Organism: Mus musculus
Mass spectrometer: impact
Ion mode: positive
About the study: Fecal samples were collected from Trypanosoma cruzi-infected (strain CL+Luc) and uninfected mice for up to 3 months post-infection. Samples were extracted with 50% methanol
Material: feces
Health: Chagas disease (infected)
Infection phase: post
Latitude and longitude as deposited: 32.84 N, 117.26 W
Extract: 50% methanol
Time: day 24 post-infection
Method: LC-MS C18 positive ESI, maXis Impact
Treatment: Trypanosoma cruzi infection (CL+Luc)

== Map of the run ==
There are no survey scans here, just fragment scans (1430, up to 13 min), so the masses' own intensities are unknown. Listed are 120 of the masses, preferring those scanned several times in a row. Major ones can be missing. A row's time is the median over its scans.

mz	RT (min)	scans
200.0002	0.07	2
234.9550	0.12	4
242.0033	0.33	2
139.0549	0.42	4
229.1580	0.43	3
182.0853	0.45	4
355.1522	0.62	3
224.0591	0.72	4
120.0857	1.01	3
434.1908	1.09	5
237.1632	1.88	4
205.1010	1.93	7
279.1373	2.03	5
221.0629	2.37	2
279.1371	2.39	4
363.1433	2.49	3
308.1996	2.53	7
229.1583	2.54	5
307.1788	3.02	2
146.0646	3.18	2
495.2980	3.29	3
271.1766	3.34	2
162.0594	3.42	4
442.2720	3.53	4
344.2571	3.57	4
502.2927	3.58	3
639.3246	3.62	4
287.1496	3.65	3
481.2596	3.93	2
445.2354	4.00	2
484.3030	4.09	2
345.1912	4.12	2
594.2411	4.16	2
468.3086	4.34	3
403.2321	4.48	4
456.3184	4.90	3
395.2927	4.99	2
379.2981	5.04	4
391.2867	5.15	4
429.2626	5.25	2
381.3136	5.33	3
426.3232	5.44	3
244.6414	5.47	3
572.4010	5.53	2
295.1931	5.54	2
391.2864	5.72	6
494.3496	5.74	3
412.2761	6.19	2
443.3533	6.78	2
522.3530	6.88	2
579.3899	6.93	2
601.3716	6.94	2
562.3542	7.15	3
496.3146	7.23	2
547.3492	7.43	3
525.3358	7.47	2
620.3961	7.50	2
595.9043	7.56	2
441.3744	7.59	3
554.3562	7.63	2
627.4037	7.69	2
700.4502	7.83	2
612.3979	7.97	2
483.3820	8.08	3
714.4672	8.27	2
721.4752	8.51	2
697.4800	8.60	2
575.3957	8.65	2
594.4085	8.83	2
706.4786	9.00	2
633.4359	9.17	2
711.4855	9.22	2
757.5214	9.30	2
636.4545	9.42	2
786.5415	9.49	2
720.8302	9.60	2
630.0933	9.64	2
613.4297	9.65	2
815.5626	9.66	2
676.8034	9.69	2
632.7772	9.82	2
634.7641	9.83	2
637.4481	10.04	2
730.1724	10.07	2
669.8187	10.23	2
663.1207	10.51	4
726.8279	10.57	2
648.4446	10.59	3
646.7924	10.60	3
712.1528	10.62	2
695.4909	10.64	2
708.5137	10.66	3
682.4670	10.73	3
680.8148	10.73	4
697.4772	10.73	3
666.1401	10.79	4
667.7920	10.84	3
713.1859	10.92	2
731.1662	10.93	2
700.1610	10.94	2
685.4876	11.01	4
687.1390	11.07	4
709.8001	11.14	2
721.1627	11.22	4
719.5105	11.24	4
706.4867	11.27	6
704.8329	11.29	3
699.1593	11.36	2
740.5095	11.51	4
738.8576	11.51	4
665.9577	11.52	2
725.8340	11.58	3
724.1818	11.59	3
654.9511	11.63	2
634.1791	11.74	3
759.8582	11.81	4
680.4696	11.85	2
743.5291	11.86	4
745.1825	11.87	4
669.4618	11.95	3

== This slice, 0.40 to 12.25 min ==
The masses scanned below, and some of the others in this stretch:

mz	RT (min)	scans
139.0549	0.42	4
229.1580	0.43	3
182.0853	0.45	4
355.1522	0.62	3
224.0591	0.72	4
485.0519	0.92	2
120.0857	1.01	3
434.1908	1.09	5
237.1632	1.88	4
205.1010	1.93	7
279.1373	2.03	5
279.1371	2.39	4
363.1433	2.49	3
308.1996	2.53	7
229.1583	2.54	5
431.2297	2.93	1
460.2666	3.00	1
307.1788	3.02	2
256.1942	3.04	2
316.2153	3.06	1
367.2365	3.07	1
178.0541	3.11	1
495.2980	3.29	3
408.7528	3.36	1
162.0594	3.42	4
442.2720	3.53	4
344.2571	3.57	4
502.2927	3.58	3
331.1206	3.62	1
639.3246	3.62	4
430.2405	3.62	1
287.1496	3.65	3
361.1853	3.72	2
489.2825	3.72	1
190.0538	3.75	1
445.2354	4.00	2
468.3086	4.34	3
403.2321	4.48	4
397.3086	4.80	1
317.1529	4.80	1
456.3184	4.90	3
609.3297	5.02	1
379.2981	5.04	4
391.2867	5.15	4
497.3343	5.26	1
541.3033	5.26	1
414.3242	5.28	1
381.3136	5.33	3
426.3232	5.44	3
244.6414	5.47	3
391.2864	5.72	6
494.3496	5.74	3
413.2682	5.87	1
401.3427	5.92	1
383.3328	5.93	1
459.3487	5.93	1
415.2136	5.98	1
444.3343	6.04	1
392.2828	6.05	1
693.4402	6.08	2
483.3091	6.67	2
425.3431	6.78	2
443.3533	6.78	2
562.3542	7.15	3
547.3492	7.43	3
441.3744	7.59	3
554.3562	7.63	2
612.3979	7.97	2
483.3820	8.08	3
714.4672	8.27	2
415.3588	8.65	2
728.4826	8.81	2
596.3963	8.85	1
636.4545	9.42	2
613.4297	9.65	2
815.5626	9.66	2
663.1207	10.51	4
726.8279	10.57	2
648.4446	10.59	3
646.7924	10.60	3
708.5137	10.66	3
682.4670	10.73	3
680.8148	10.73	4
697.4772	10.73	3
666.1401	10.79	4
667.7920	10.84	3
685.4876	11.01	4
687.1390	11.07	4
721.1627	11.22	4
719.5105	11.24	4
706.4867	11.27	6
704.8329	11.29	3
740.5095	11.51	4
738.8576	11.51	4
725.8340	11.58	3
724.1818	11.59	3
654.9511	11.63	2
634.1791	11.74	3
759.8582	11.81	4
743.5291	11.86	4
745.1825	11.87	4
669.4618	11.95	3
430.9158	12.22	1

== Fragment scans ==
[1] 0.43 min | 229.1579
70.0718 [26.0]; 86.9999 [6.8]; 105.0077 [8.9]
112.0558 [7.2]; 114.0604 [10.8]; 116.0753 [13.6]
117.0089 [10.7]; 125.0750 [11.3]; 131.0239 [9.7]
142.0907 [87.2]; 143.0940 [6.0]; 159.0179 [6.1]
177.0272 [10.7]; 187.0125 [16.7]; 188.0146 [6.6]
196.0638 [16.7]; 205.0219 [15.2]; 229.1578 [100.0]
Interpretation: Ion formula probably C11H21N2O3+. This spectrum alone may not be enough to confirm it. Some main peaks are unassigned, so the spectrum may be mixed.

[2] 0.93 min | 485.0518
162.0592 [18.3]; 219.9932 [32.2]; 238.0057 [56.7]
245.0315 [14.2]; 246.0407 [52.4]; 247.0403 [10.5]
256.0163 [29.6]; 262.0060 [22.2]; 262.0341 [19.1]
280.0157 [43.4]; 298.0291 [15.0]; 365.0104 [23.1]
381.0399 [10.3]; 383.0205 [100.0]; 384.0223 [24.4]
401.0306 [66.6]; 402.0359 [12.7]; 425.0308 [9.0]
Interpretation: Tentative formulas, best first: C18H17N2O12S+ 0.10. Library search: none.

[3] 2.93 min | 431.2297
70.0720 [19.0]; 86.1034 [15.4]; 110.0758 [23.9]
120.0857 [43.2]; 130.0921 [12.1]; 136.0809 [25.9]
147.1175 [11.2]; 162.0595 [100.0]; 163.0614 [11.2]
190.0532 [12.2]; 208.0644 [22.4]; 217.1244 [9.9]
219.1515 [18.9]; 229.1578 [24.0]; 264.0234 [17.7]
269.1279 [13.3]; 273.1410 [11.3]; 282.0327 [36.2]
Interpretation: Low-mass fragments fit 147.1175 C11H15+. No confident formula. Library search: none.

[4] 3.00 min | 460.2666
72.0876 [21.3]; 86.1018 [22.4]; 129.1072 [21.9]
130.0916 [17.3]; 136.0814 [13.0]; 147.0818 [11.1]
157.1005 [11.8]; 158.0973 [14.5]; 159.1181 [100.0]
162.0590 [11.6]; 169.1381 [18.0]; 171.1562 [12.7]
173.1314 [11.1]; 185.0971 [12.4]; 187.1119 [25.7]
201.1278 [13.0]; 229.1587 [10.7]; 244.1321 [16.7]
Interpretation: Low-mass fragments fit 159.1181 C12H15+, 158.0973 C11H12N+. No confident formula. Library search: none.

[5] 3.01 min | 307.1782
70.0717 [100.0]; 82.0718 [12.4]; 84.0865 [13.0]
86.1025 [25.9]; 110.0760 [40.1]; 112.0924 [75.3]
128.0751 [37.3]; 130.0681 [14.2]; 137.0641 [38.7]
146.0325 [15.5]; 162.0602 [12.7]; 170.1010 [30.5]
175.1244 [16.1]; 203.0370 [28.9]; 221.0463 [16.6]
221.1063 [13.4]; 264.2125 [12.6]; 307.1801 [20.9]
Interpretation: No confident formula. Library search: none.

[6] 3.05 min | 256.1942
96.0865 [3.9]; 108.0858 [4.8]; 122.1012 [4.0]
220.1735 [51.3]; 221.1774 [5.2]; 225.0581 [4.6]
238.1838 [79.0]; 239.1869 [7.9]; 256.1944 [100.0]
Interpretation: Ion formula probably C14H26NO3+. A better scan would help confirm this.

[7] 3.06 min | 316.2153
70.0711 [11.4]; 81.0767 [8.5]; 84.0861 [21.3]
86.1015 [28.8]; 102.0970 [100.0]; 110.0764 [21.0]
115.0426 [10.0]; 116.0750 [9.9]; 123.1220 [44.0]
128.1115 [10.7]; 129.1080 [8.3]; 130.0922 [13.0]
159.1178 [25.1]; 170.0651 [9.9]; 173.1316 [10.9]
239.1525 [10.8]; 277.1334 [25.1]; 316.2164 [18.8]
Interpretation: Ion formula probably C16H30NO5+. A better scan would help confirm this. Some main peaks are unassigned, so the spectrum may be mixed.

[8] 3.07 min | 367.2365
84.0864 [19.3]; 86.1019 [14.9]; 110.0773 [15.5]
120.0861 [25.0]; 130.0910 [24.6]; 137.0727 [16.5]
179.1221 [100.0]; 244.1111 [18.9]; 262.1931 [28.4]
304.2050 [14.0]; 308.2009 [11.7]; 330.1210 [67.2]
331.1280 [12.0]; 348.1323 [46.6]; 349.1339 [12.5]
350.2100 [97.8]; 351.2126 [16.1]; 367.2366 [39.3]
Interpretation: Precursor loses NH3 to 350.2100. No confident formula. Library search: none.

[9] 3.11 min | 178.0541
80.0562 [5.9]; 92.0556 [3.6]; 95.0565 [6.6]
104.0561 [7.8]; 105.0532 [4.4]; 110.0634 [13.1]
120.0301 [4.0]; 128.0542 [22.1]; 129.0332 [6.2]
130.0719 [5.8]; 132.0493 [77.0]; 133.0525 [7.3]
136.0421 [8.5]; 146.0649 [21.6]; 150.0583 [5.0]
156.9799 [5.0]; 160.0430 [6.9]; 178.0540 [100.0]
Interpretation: Ion C6H12NO3S+, likely [M+H]+ of C6H11NO3S; structure open. A better scan would help confirm this.
Peaks:
- m/z 132.0493 C5H10NOS+ (CH2O2 lost)
- m/z 150.0583 C5H12NO2S+ (CO lost)
- m/z 160.0430 C6H10NO2S+ (H2O lost)
- m/z 178.0540 precursor

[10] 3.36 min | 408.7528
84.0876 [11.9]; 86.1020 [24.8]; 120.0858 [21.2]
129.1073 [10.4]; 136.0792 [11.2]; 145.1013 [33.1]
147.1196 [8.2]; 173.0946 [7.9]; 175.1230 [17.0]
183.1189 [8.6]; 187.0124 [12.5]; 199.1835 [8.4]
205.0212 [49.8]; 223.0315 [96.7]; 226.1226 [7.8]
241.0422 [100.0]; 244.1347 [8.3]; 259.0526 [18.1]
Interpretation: No confident formula. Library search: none.

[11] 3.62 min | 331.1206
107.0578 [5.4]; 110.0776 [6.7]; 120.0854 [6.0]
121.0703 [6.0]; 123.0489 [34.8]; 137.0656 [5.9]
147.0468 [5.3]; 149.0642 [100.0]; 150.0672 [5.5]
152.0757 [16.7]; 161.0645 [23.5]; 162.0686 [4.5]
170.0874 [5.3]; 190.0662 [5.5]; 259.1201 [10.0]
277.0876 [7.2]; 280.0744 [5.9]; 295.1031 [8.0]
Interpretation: Ion formula probably C18H19O6+. A better scan would help confirm this. Some main peaks are unassigned, so the spectrum may be mixed.

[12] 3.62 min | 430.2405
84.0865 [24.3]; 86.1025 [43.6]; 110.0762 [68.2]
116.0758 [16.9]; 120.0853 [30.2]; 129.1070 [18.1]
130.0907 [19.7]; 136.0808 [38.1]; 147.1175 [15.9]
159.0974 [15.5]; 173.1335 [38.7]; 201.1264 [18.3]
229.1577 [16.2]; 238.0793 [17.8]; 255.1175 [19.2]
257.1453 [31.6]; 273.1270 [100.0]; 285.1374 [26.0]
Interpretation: Low-mass fragments fit 173.1335 C13H17+, 147.1175 C11H15+. No confident formula. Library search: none.

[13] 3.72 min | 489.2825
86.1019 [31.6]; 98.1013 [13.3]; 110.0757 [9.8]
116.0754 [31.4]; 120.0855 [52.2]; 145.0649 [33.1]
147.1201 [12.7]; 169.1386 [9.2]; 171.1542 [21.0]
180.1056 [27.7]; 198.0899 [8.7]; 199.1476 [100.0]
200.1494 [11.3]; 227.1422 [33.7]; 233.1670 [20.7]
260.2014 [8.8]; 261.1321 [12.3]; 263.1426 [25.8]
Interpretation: No confident formula. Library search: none.

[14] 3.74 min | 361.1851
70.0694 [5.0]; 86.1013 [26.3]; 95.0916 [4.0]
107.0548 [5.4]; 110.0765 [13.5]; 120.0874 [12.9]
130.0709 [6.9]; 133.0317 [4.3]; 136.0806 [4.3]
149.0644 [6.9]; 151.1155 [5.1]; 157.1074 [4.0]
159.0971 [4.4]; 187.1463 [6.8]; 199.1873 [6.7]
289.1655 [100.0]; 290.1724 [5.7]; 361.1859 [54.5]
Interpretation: Ion formula probably C13H25N6O6+. This spectrum alone may not be enough to confirm it.
Peaks:
- m/z 187.1463 C9H19N2O2+
- m/z 290.1724 C12H24N3O5+ (CHN3O lost)
- m/z 361.1859 precursor

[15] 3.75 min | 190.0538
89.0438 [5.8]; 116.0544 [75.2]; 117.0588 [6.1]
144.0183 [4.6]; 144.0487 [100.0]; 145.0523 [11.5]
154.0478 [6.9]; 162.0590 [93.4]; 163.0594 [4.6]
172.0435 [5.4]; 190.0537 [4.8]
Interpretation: Likely metal adduct ion.

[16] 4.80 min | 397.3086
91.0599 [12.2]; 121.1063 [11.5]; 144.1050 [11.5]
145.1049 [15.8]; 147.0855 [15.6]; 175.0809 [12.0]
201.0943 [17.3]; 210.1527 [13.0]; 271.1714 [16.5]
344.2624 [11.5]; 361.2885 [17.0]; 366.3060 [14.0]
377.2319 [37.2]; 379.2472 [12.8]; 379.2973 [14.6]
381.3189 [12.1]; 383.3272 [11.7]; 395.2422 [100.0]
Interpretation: Composition C27H41O2+; not identified further. A better scan would help confirm this. Some main peaks are unassigned, so the spectrum may be mixed.

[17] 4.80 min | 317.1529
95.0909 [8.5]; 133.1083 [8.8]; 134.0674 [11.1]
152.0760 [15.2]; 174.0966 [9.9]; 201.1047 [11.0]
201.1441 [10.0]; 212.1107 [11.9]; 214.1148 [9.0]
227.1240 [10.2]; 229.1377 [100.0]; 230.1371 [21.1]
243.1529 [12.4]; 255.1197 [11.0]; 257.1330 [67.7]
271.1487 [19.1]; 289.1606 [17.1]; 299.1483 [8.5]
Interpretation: Ion formula probably C17H21N2O4+. A better scan would help confirm this. Some main peaks are unassigned, so the spectrum may be mixed.

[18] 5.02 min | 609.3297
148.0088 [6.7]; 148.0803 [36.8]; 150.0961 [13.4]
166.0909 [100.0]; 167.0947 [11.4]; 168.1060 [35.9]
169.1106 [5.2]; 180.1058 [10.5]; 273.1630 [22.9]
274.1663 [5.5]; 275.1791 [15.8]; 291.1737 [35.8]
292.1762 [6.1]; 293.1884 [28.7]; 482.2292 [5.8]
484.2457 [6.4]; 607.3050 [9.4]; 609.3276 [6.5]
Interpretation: Ion C33H45N4O7+, likely [M+H]+ of C33H44N4O7; structure open.

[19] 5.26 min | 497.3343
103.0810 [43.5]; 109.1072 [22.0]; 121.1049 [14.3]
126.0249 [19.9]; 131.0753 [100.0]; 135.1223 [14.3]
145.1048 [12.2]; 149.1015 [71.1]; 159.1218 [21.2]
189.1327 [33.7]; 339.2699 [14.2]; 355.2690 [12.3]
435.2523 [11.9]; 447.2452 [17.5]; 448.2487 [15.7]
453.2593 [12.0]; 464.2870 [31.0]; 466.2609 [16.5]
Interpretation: Ion formula probably C24H49O10+. This ion alone may not settle the call. Some main peaks are unassigned, so the spectrum may be mixed.

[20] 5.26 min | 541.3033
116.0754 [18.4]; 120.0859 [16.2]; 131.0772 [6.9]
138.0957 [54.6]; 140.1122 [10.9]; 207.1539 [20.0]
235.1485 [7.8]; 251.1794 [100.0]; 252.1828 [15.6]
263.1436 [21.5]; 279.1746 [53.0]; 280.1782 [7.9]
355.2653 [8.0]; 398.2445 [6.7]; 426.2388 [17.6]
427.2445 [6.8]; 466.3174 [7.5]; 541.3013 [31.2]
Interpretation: Ion C29H41N4O6+, likely [M+H]+ of C29H40N4O6; structure open.
Peaks:
- m/z 235.1485 C18H19+
- m/z 251.1794 C19H23+
- m/z 263.1436 C19H19O+
- m/z 355.2653 C24H35O2+
- m/z 398.2445 C23H32N3O3+
- m/z 426.2388 C24H32N3O4+
- m/z 541.3013 precursor

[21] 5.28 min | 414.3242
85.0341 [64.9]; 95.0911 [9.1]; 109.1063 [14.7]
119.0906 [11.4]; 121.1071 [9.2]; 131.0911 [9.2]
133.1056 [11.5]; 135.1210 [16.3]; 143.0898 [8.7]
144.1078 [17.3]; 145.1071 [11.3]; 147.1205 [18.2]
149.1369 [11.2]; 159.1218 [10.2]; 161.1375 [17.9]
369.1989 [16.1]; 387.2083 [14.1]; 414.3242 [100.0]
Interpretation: Ion formula probably C23H44NO5+. This spectrum alone may not be enough to confirm it. Some main peaks are unassigned, so the spectrum may be mixed.

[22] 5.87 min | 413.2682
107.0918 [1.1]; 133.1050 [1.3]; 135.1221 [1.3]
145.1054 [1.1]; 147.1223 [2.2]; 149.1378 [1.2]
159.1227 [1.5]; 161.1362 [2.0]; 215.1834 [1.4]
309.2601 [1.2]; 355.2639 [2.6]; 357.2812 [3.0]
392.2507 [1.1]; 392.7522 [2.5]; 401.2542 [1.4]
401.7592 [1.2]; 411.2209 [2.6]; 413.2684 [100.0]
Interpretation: Composition C24H38NaO4+; not identified further. A better scan would help confirm this.

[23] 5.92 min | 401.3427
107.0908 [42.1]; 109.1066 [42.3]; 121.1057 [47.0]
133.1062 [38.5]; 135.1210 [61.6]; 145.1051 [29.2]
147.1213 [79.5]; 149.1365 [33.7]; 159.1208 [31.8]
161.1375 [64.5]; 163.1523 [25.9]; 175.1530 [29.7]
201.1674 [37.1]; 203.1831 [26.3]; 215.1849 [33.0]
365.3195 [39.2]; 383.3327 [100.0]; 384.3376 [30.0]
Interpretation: Composition C27H45O2+; not identified further. Some main peaks are unassigned, so the spectrum may be mixed.

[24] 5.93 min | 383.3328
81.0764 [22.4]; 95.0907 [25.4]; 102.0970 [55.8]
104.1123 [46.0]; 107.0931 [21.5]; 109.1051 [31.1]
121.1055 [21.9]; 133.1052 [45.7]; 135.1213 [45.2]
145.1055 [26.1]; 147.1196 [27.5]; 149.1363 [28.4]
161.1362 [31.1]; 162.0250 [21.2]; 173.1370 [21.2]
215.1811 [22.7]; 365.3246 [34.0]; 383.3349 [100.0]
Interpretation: Composition C27H43O+; not identified further. Some main peaks are unassigned, so the spectrum may be mixed.

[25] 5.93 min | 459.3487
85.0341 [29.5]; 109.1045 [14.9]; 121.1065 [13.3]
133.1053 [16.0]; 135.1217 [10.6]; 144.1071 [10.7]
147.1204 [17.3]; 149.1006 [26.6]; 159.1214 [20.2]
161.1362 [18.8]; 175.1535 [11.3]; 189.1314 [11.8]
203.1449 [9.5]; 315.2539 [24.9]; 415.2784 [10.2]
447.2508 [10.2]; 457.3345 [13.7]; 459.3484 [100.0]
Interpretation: Ion formula probably C29H47O4+. Some main peaks are unassigned, so the spectrum may be mixed.

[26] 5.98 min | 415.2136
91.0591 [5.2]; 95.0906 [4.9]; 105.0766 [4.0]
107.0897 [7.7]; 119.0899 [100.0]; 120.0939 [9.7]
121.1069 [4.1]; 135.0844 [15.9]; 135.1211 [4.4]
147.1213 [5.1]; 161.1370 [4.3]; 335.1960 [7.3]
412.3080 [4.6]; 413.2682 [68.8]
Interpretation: Ion formula probably C24H31O6+. Some main peaks are unassigned, so the spectrum may be mixed.

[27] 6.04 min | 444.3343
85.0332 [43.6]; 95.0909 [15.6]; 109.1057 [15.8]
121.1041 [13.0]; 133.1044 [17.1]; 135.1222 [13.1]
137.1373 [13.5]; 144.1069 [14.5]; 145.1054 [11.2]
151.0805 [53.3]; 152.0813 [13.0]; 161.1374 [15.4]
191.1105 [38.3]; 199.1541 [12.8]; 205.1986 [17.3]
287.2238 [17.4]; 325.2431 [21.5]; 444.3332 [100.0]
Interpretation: Ion formula probably C24H46NO6+. Some main peaks are unassigned, so the spectrum may be mixed.

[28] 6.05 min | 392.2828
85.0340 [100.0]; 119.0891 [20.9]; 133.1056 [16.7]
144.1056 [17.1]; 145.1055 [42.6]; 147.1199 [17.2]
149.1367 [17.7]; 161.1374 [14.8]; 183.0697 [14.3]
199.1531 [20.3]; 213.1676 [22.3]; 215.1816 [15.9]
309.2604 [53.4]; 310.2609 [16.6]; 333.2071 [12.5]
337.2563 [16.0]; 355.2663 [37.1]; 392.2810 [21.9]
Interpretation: Ion formula probably C23H38NO4+. A better scan would help confirm this. Some main peaks are unassigned, so the spectrum may be mixed.

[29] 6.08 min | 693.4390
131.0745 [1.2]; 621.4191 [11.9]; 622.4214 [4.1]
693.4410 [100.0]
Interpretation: Ion C33H66NaO13+, likely [M+Na]+ of C33H66O13; structure open. This ion alone may not settle the call.
Peaks:
- m/z 621.4191 C30H62NaO11+ (C3H4O2 lost)
- m/z 693.4410 precursor

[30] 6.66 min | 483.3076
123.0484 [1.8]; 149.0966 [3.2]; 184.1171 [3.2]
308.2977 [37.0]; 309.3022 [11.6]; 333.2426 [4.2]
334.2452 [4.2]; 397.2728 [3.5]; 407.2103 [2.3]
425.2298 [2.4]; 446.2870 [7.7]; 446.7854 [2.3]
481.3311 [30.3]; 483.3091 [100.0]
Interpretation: Ion formula probably C28H44NaO5+. This ion alone may not settle the call.

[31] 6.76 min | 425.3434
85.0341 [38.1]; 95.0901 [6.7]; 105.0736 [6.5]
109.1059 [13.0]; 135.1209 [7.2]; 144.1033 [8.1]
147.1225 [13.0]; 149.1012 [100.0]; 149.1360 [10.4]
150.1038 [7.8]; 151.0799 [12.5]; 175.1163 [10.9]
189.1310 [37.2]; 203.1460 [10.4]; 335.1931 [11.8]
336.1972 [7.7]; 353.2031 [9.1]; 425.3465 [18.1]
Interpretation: Ion formula probably C29H45O2+. Some main peaks are unassigned, so the spectrum may be mixed.

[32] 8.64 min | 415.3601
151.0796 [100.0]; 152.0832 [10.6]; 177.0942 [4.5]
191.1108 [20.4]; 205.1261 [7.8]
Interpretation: Tentative formulas, best first: C25H51O2S+ 0.15. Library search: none.

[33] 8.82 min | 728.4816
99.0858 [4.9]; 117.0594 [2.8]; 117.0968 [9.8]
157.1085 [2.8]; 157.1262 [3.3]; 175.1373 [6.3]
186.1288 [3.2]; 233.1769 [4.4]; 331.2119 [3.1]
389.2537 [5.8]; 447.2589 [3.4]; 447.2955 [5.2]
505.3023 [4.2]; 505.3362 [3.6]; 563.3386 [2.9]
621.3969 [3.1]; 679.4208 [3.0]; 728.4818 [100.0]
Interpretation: No confident formula. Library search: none.

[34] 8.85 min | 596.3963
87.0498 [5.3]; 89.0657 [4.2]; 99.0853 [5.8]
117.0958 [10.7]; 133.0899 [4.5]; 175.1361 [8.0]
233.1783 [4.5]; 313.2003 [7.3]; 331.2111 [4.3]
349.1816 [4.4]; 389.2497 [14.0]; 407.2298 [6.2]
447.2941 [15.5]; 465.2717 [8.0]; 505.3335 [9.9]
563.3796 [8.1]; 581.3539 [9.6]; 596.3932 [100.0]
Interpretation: Precursor loses C3H9NO2 to 505.3335. No confident formula. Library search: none.

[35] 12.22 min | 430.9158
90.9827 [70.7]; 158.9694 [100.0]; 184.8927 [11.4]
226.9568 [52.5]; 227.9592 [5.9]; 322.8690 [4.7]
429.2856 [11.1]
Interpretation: Likely salt cluster ion. A better scan would help confirm this.

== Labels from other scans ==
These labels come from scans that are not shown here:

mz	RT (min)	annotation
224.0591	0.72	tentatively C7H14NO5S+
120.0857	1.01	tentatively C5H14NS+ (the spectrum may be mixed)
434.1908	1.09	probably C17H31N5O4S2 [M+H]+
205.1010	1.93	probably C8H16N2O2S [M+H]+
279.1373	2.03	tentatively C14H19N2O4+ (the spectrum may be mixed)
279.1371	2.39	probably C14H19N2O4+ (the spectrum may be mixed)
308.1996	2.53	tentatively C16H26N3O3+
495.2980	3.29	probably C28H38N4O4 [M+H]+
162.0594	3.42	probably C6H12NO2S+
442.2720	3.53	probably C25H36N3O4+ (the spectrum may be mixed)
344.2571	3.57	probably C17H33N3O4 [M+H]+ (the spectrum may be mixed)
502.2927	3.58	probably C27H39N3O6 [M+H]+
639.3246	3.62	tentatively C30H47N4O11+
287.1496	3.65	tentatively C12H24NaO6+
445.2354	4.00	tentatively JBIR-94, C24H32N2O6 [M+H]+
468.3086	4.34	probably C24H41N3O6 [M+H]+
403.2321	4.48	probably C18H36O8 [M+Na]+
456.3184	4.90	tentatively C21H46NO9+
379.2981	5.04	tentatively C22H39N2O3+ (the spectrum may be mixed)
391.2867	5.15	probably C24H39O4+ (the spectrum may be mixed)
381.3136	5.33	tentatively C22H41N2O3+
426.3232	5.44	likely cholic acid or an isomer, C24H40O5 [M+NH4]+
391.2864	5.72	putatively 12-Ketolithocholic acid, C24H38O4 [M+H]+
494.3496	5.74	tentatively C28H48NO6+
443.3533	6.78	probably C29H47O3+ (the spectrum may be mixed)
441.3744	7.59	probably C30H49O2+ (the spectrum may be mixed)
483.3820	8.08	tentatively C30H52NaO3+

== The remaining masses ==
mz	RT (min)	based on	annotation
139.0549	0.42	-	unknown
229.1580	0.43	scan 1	tentatively C11H21N2O3+ (the spectrum may be mixed)
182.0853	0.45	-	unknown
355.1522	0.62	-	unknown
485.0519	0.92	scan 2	unknown
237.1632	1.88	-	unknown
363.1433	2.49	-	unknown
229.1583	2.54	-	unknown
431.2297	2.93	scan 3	unknown
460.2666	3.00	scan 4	unknown
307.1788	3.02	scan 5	unknown
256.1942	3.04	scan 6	tentatively C14H26NO3+
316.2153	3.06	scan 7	tentatively C16H30NO5+ (the spectrum may be mixed)
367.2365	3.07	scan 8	unknown
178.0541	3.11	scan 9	probably C6H11NO3S [M+H]+
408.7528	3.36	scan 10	unknown
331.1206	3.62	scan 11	tentatively C18H19O6+ (the spectrum may be mixed)
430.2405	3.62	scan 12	unknown
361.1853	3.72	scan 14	tentatively C13H25N6O6+
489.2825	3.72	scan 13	unknown
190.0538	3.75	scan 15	probably a metal adduct ion
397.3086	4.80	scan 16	probably C27H41O2+ (the spectrum may be mixed)
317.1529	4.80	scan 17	tentatively C17H21N2O4+ (the spectrum may be mixed)
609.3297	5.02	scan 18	probably C33H44N4O7 [M+H]+
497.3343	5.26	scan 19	tentatively C24H49O10+ (the spectrum may be mixed)
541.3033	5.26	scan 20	probably C29H40N4O6 [M+H]+
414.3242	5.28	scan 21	tentatively C23H44NO5+ (the spectrum may be mixed)
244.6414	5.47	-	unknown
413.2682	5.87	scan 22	probably C24H38NaO4+
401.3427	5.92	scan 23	probably C27H45O2+ (the spectrum may be mixed)
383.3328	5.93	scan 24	probably C27H43O+ (the spectrum may be mixed)
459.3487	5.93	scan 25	tentatively C29H47O4+ (the spectrum may be mixed)
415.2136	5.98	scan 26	tentatively C24H31O6+ (the spectrum may be mixed)
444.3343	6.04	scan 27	tentatively C24H46NO6+ (the spectrum may be mixed)
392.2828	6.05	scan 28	tentatively C23H38NO4+ (the spectrum may be mixed)
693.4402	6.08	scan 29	probably C33H66O13 [M+Na]+
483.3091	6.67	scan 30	tentatively C28H44NaO5+
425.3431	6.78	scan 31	tentatively C29H45O2+ (the spectrum may be mixed)
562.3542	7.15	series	likely an ethoxylated polymer, one of a series 44.026 Da apart in neutral mass
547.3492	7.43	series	likely an ethoxylated polymer, one of a series 44.026 Da apart in neutral mass
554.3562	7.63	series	likely an ethoxylated polymer, one of a series 44.026 Da apart in neutral mass
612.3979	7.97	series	likely an ethoxylated polymer, one of a series 44.026 Da apart in neutral mass
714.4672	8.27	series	likely an ethoxylated polymer, one of a series 44.026 Da apart in neutral mass
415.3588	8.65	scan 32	unknown
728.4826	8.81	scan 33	unknown
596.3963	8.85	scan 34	unknown
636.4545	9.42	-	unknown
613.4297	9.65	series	likely an ethoxylated polymer, one of a series 44.026 Da apart in neutral mass
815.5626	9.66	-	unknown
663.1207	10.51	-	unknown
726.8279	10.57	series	likely an ethoxylated polymer, one of a series 44.026 Da apart in neutral mass
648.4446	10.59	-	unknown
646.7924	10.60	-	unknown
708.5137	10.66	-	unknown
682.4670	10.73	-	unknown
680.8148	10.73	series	likely an ethoxylated polymer, one of a series 44.026 Da apart in neutral mass
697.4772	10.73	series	likely an ethoxylated polymer, one of a series 44.026 Da apart in neutral mass
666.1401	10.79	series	likely an ethoxylated polymer, one of a series 44.026 Da apart in neutral mass
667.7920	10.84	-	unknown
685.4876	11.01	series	likely an ethoxylated polymer, one of a series 44.026 Da apart in neutral mass
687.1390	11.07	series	likely an ethoxylated polymer, one of a series 44.026 Da apart in neutral mass
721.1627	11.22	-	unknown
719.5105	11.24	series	likely an ethoxylated polymer, one of a series 44.026 Da apart in neutral mass
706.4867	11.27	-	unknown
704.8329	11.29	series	likely an ethoxylated polymer, one of a series 44.026 Da apart in neutral mass
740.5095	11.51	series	likely an ethoxylated polymer, one of a series 44.026 Da apart in neutral mass
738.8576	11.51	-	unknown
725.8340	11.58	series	likely an ethoxylated polymer, one of a series 44.026 Da apart in neutral mass
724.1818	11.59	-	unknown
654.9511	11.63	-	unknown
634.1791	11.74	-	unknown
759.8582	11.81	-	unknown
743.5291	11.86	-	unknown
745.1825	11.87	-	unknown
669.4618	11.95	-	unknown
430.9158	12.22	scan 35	probably a salt cluster ion